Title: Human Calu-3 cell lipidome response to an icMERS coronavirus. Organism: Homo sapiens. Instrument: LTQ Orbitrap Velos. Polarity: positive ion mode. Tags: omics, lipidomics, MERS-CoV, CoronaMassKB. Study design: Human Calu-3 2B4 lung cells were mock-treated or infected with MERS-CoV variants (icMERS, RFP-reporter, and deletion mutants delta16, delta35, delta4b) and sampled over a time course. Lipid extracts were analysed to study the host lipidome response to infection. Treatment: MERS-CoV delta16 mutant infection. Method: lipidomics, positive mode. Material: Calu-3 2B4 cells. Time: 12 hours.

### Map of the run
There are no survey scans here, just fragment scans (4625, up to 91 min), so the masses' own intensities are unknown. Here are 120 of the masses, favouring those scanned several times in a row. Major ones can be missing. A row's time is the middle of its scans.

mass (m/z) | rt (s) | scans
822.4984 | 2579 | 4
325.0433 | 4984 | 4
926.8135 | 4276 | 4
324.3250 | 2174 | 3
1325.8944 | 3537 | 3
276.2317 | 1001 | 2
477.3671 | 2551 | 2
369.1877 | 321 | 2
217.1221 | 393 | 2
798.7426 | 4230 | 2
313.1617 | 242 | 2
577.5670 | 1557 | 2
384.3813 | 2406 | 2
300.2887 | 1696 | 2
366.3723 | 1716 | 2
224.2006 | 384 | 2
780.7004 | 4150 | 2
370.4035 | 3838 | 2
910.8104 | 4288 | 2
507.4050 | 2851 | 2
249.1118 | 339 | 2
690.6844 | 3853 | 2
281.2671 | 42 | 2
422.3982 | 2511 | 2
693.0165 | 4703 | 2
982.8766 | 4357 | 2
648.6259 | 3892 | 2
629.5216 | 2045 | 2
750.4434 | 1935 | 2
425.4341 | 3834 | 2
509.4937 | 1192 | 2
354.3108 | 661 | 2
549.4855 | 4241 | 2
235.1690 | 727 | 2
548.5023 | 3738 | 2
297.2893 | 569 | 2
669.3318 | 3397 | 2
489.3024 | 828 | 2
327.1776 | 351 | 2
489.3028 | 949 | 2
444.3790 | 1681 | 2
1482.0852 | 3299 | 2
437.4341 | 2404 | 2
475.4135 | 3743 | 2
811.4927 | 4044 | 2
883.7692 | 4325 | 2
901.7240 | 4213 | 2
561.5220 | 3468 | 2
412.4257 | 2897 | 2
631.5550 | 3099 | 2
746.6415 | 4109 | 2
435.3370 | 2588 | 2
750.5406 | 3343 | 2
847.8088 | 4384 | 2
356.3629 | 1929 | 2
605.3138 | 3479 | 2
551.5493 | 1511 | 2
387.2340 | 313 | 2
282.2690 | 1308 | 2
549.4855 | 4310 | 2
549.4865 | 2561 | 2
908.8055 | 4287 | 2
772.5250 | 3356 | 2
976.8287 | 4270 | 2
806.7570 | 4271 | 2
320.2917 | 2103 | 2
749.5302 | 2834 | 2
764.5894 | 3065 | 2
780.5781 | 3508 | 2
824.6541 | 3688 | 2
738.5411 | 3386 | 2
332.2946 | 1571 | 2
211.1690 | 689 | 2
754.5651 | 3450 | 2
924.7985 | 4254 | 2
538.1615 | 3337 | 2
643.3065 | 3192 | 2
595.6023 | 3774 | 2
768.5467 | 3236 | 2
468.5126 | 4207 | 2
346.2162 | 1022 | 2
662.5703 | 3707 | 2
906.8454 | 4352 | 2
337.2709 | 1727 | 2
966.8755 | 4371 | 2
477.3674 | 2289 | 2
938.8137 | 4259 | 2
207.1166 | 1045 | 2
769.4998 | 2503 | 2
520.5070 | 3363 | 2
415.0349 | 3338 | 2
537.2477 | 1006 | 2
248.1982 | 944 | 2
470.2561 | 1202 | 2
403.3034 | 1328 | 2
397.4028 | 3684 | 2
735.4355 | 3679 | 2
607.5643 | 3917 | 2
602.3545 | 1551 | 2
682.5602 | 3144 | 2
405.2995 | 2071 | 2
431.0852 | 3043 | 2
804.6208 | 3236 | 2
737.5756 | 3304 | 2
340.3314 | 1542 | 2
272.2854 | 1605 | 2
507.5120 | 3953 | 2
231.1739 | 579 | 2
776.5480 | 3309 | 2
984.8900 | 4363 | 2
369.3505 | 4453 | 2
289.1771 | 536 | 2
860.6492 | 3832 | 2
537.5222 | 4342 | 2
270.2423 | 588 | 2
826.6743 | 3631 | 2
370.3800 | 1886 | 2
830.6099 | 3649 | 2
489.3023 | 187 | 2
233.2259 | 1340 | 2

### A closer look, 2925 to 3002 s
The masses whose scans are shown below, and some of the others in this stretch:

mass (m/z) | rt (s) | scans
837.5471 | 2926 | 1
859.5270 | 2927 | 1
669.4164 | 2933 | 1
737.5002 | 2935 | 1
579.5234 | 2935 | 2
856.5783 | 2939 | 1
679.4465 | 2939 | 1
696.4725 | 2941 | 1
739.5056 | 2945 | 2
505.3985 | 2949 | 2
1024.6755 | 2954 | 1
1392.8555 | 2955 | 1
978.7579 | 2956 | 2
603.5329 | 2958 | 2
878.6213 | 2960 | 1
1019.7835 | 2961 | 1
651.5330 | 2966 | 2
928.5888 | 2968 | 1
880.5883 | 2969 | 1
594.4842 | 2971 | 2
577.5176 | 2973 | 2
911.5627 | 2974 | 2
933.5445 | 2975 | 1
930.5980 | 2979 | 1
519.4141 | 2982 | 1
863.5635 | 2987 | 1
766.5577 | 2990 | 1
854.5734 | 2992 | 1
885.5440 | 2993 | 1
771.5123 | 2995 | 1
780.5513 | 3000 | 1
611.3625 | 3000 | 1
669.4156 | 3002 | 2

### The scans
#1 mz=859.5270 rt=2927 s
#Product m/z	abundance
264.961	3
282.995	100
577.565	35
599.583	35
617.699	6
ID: Best ion formula, uncertain: C43H81NaO13P+. This scan alone may not settle the call.

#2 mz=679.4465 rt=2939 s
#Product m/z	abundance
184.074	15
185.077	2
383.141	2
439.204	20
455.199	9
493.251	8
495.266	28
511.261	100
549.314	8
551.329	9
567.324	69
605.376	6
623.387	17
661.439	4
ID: Best ion formula, uncertain: C42H64O5P+. Estimated probability 0.53.
Peaks:
439.204 = C26H32O4P+
455.199 = C26H32O5P+
493.251 = C30H38O4P+ loss of C12H26O
495.266 = C30H40O4P+ loss of C12H24O
511.261 = C30H40O5P+ loss of C12H24
549.314 = C34H46O4P+ loss of C8H18O
551.329 = C34H48O4P+ loss of C8H16O
567.324 = C34H48O5P+ loss of C8H16
605.376 = C38H54O4P+ loss of C4H10O
623.387 = C38H56O5P+ loss of C4H8
661.439 = C42H62O4P+ loss of H2O
Candidates for C42H63O5P [M+H]+, with the chance of each:
CC(C)(C)c1ccc(OP(=O)(Oc2ccc(C(C)(C)C)cc2C(C)(C)C)Oc2ccc(C(C)(C)CO)cc2C(C)(C)C)c(C(C)(C)C)c1 (in silico) (0.14)
not listed (0.86)

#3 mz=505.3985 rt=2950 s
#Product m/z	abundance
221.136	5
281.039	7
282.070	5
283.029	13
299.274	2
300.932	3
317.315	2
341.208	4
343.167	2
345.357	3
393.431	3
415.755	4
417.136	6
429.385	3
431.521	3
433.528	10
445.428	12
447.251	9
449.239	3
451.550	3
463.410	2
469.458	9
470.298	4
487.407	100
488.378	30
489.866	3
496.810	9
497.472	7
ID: Reads as siloxane background ion. This scan alone may not settle the call. Estimated probability 0.93.

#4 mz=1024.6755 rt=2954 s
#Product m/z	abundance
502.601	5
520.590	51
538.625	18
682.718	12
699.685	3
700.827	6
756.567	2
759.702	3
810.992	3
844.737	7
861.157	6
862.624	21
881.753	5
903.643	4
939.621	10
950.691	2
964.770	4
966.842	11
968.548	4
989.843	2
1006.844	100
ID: Best ion formula, uncertain: C52H98NO18+. This scan alone may not settle the call. Some main peaks are unassigned, so the spectrum may be mixed.

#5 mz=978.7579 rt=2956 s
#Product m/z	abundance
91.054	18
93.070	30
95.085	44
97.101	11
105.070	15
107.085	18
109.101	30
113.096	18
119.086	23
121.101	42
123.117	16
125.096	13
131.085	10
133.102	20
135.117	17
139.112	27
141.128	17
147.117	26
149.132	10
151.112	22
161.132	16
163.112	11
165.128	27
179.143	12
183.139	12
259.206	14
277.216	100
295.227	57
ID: Ion C57H104NO11+, likely [M+NH4]+ of C57H100O11; structure open. Estimated probability 0.75. Likely class: Glycerolipids.
Peaks:
91.054 = C7H7+
93.070 = C7H9+
95.085 = C7H11+
97.101 = C7H13+
105.070 = C8H9+
107.085 = C8H11+
109.101 = C8H13+
113.096 = C7H13O+
119.086 = C9H11+
121.101 = C9H13+
123.117 = C9H15+
125.096 = C8H13O+
131.085 = C10H11+
133.102 = C10H13+
135.117 = C10H15+
139.112 = C9H15O+
141.128 = C9H17O+
147.117 = C11H15+
149.132 = C11H17+
151.112 = C10H15O+
161.132 = C12H17+
163.112 = C11H15O+
165.128 = C11H17O+
179.143 = C12H19O+
183.139 = C11H19O2+
259.206 = C18H27O+
277.216 = C18H29O2+
295.227 = C18H31O3+

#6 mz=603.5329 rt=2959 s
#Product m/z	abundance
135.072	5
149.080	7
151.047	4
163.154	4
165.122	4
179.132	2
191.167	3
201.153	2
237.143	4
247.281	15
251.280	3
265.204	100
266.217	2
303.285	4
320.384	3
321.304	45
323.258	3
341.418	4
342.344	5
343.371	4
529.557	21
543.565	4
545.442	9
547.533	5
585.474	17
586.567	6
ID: Ion formula C39H71O4+; adduct and structure open. This scan alone may not settle the call.

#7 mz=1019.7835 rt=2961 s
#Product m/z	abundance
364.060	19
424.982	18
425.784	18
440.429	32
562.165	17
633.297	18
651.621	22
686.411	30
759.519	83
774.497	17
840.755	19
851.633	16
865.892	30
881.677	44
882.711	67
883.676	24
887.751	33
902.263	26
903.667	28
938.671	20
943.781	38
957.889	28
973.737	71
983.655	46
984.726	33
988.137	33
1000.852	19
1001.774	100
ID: Best ion formula, uncertain: C59H107N2O11+. Another ion of the same compound would help confirm this.

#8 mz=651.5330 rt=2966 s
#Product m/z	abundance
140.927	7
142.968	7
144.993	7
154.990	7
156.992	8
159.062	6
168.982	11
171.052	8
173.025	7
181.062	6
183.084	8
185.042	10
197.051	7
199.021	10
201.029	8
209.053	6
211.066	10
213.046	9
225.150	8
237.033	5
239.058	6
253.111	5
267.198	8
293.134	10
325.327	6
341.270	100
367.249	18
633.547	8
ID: Ion C43H71O4+, likely [M+H-H2O]+ of C43H72O5; structure open. Estimated probability 0.88. Likely class: Glycerolipids. This scan alone may not settle the call.
Peaks:
341.270 = C20H37O4+

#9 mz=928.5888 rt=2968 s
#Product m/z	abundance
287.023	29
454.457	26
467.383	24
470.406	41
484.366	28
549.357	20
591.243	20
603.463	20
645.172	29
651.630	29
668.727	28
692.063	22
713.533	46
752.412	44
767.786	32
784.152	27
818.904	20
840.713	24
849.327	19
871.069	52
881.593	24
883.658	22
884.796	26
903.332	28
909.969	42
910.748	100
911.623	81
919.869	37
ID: Best ion formula, uncertain: C49H87NO13P+. Some main peaks are unassigned, so the spectrum may be mixed.

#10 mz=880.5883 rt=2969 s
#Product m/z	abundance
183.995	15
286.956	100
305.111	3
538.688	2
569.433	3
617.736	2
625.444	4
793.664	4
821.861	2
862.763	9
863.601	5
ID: Best ion formula, uncertain: C45H87NO13P+. Another ion of the same compound would help confirm this.

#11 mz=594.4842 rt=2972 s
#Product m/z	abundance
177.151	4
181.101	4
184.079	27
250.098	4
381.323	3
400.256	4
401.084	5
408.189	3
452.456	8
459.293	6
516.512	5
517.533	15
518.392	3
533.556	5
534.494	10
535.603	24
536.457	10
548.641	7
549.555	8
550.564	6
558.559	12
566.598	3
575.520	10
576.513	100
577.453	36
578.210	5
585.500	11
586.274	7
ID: Ion formula C32H69NO6P+; adduct and structure open. This scan alone may not settle the call.

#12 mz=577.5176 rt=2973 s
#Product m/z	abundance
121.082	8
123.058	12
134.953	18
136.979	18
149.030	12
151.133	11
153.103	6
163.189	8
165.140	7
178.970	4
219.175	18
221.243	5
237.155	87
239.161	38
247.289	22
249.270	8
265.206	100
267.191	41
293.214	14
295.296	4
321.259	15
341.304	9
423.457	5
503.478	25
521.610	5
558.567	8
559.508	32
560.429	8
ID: Best ion formula, uncertain: C37H69O4+.

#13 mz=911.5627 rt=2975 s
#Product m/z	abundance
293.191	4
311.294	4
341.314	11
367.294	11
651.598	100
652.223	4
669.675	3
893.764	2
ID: Ion C49H84O13P+, likely [M+H]+ of C49H83O13P; structure open. This scan alone may not settle the call. Estimated probability 0.87.

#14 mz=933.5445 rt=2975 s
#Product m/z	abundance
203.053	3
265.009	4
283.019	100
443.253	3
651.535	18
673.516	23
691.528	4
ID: Elutes with scan 13, and the two masses fit one molecule, C49H83O13P, as [M+H]+ there and [M+Na]+ here. Lipid PI 40:6 (C49H83O13P, [M+Na]+); chains and positions are not fixed. Estimated probability 0.98.
Peaks:
265.009 = C6H11NaO8P+
283.019 = C6H13NaO9P+

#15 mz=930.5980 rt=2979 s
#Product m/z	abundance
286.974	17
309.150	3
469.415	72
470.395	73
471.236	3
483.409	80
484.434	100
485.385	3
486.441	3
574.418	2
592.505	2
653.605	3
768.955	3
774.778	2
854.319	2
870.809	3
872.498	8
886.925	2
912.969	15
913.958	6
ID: Best ion formula, uncertain: C49H87NO13P+. What was isolated is the M+2 isotope of that ion.

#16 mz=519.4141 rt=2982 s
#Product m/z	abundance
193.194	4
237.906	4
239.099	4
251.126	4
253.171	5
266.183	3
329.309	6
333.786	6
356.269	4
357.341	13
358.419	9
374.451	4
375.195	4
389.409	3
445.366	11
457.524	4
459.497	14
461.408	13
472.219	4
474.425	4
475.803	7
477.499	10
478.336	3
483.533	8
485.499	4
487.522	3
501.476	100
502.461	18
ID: Best ion formula, uncertain: C31H55N2O4+. This scan alone may not settle the call.

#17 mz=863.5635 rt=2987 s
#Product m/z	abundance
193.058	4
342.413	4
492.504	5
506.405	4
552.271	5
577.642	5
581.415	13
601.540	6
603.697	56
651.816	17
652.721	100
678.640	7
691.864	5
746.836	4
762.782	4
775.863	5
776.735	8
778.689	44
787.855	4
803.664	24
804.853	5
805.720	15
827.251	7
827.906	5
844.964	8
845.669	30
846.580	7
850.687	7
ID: Best ion formula, uncertain: C45H84O13P+. Another ion of the same compound would help confirm this. Some main peaks are unassigned, so the spectrum may be mixed.

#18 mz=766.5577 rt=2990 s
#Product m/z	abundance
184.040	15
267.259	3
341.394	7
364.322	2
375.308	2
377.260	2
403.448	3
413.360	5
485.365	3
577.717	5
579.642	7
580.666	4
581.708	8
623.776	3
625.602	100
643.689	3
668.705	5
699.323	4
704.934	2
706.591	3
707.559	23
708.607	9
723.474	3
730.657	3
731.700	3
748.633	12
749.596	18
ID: Best ion formula, uncertain: C40H81NO10P+. Estimated probability 0.58.
Peaks:
184.040 = C11H6NO2+
707.559 = C39H80O8P+ loss of CHNO2

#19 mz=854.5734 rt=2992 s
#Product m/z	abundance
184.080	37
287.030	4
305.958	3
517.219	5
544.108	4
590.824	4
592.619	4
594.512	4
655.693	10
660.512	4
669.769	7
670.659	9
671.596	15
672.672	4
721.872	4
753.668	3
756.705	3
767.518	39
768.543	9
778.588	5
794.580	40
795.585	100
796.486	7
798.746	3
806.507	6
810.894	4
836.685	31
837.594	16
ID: Best ion formula, uncertain: C43H85NO13P+. Another ion of the same compound would help confirm this.

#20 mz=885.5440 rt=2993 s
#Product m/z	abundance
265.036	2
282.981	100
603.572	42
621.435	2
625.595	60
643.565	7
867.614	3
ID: Ion formula C45H83NaO13P+; adduct and structure open. Estimated probability 0.96. Likely class: Glycerophospholipids. This scan alone may not settle the call.
Peaks:
625.595 = C43H77O2+

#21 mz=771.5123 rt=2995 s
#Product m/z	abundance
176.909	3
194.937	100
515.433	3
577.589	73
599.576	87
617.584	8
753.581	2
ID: Best ion formula, uncertain: C40H77NaO10P+. Another ion of the same compound would help confirm this.

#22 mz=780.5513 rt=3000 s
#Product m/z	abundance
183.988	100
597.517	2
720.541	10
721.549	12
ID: Best ion formula, uncertain: C44H79NO8P+.

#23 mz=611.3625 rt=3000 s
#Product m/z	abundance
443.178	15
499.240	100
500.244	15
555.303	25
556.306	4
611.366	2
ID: Best ion formula, uncertain: C40H52O3P+. Estimated probability 0.66. Likely class: Benzene and substituted derivatives.
Peaks:
443.178 = C28H28O3P+ loss of C12H24
499.240 = C32H36O3P+ loss of C8H16
555.303 = C36H44O3P+ loss of C4H8
611.366 = C40H52O3P+ (precursor)
Candidates for C40H51O3P [M+H]+, with the chance of each:
CC(C)(C)c1ccc(OP(Oc2ccc(-c3ccccc3)cc2)Oc2ccc(C(C)(C)C)cc2C(C)(C)C)c(C(C)(C)C)c1 (in silico) (0.10)
not listed (0.90)

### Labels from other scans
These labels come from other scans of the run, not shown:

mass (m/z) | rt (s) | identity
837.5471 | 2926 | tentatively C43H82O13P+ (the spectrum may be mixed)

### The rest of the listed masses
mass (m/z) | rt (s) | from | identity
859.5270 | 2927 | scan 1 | tentatively C43H81NaO13P+
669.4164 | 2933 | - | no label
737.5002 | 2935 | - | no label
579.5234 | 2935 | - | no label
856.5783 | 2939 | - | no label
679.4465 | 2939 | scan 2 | tentatively C42H64O5P+
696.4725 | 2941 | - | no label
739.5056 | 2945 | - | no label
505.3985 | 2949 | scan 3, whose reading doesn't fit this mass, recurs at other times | no label (perhaps background, or a peak's tail)
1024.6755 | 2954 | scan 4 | tentatively C52H98NO18+ (the spectrum may be mixed)
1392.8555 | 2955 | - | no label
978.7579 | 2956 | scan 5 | probably C57H100O11 [M+NH4]+
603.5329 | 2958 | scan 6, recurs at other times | probably C39H71O4+ (perhaps background, or a peak's tail)
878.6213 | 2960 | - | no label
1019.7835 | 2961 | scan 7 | tentatively C59H107N2O11+
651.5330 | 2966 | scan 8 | probably C43H72O5 [M+H-H2O]+
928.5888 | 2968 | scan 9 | tentatively C49H87NO13P+ (the spectrum may be mixed)
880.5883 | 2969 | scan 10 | tentatively C45H87NO13P+
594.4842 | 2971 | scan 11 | probably C32H69NO6P+
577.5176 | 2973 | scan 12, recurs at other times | tentatively C37H69O4+ (perhaps background, or a peak's tail)
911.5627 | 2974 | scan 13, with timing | probably [M+H]+ of the molecule that gives 933.5445 (PI 40:6)
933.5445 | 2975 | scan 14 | PI 40:6, C49H83O13P [M+Na]+
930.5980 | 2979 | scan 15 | perhaps an isotope peak of C49H87NO13P+
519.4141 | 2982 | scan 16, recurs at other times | tentatively C31H55N2O4+ (perhaps background, or a peak's tail)
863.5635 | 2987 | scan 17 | tentatively C45H84O13P+ (the spectrum may be mixed)
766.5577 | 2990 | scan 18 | tentatively C40H81NO10P+
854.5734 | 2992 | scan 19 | tentatively C43H85NO13P+
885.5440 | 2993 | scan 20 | probably C45H83NaO13P+
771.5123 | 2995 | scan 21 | tentatively C40H77NaO10P+
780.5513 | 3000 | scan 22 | tentatively C44H79NO8P+
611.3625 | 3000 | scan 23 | tentatively C40H52O3P+
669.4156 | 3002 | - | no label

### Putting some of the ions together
- At 2975 s, 2 masses probably come from one molecule, PI 40:6 (C49H83O13P): 933.5445 [M+Na]+ and 911.5627 [M+H]+.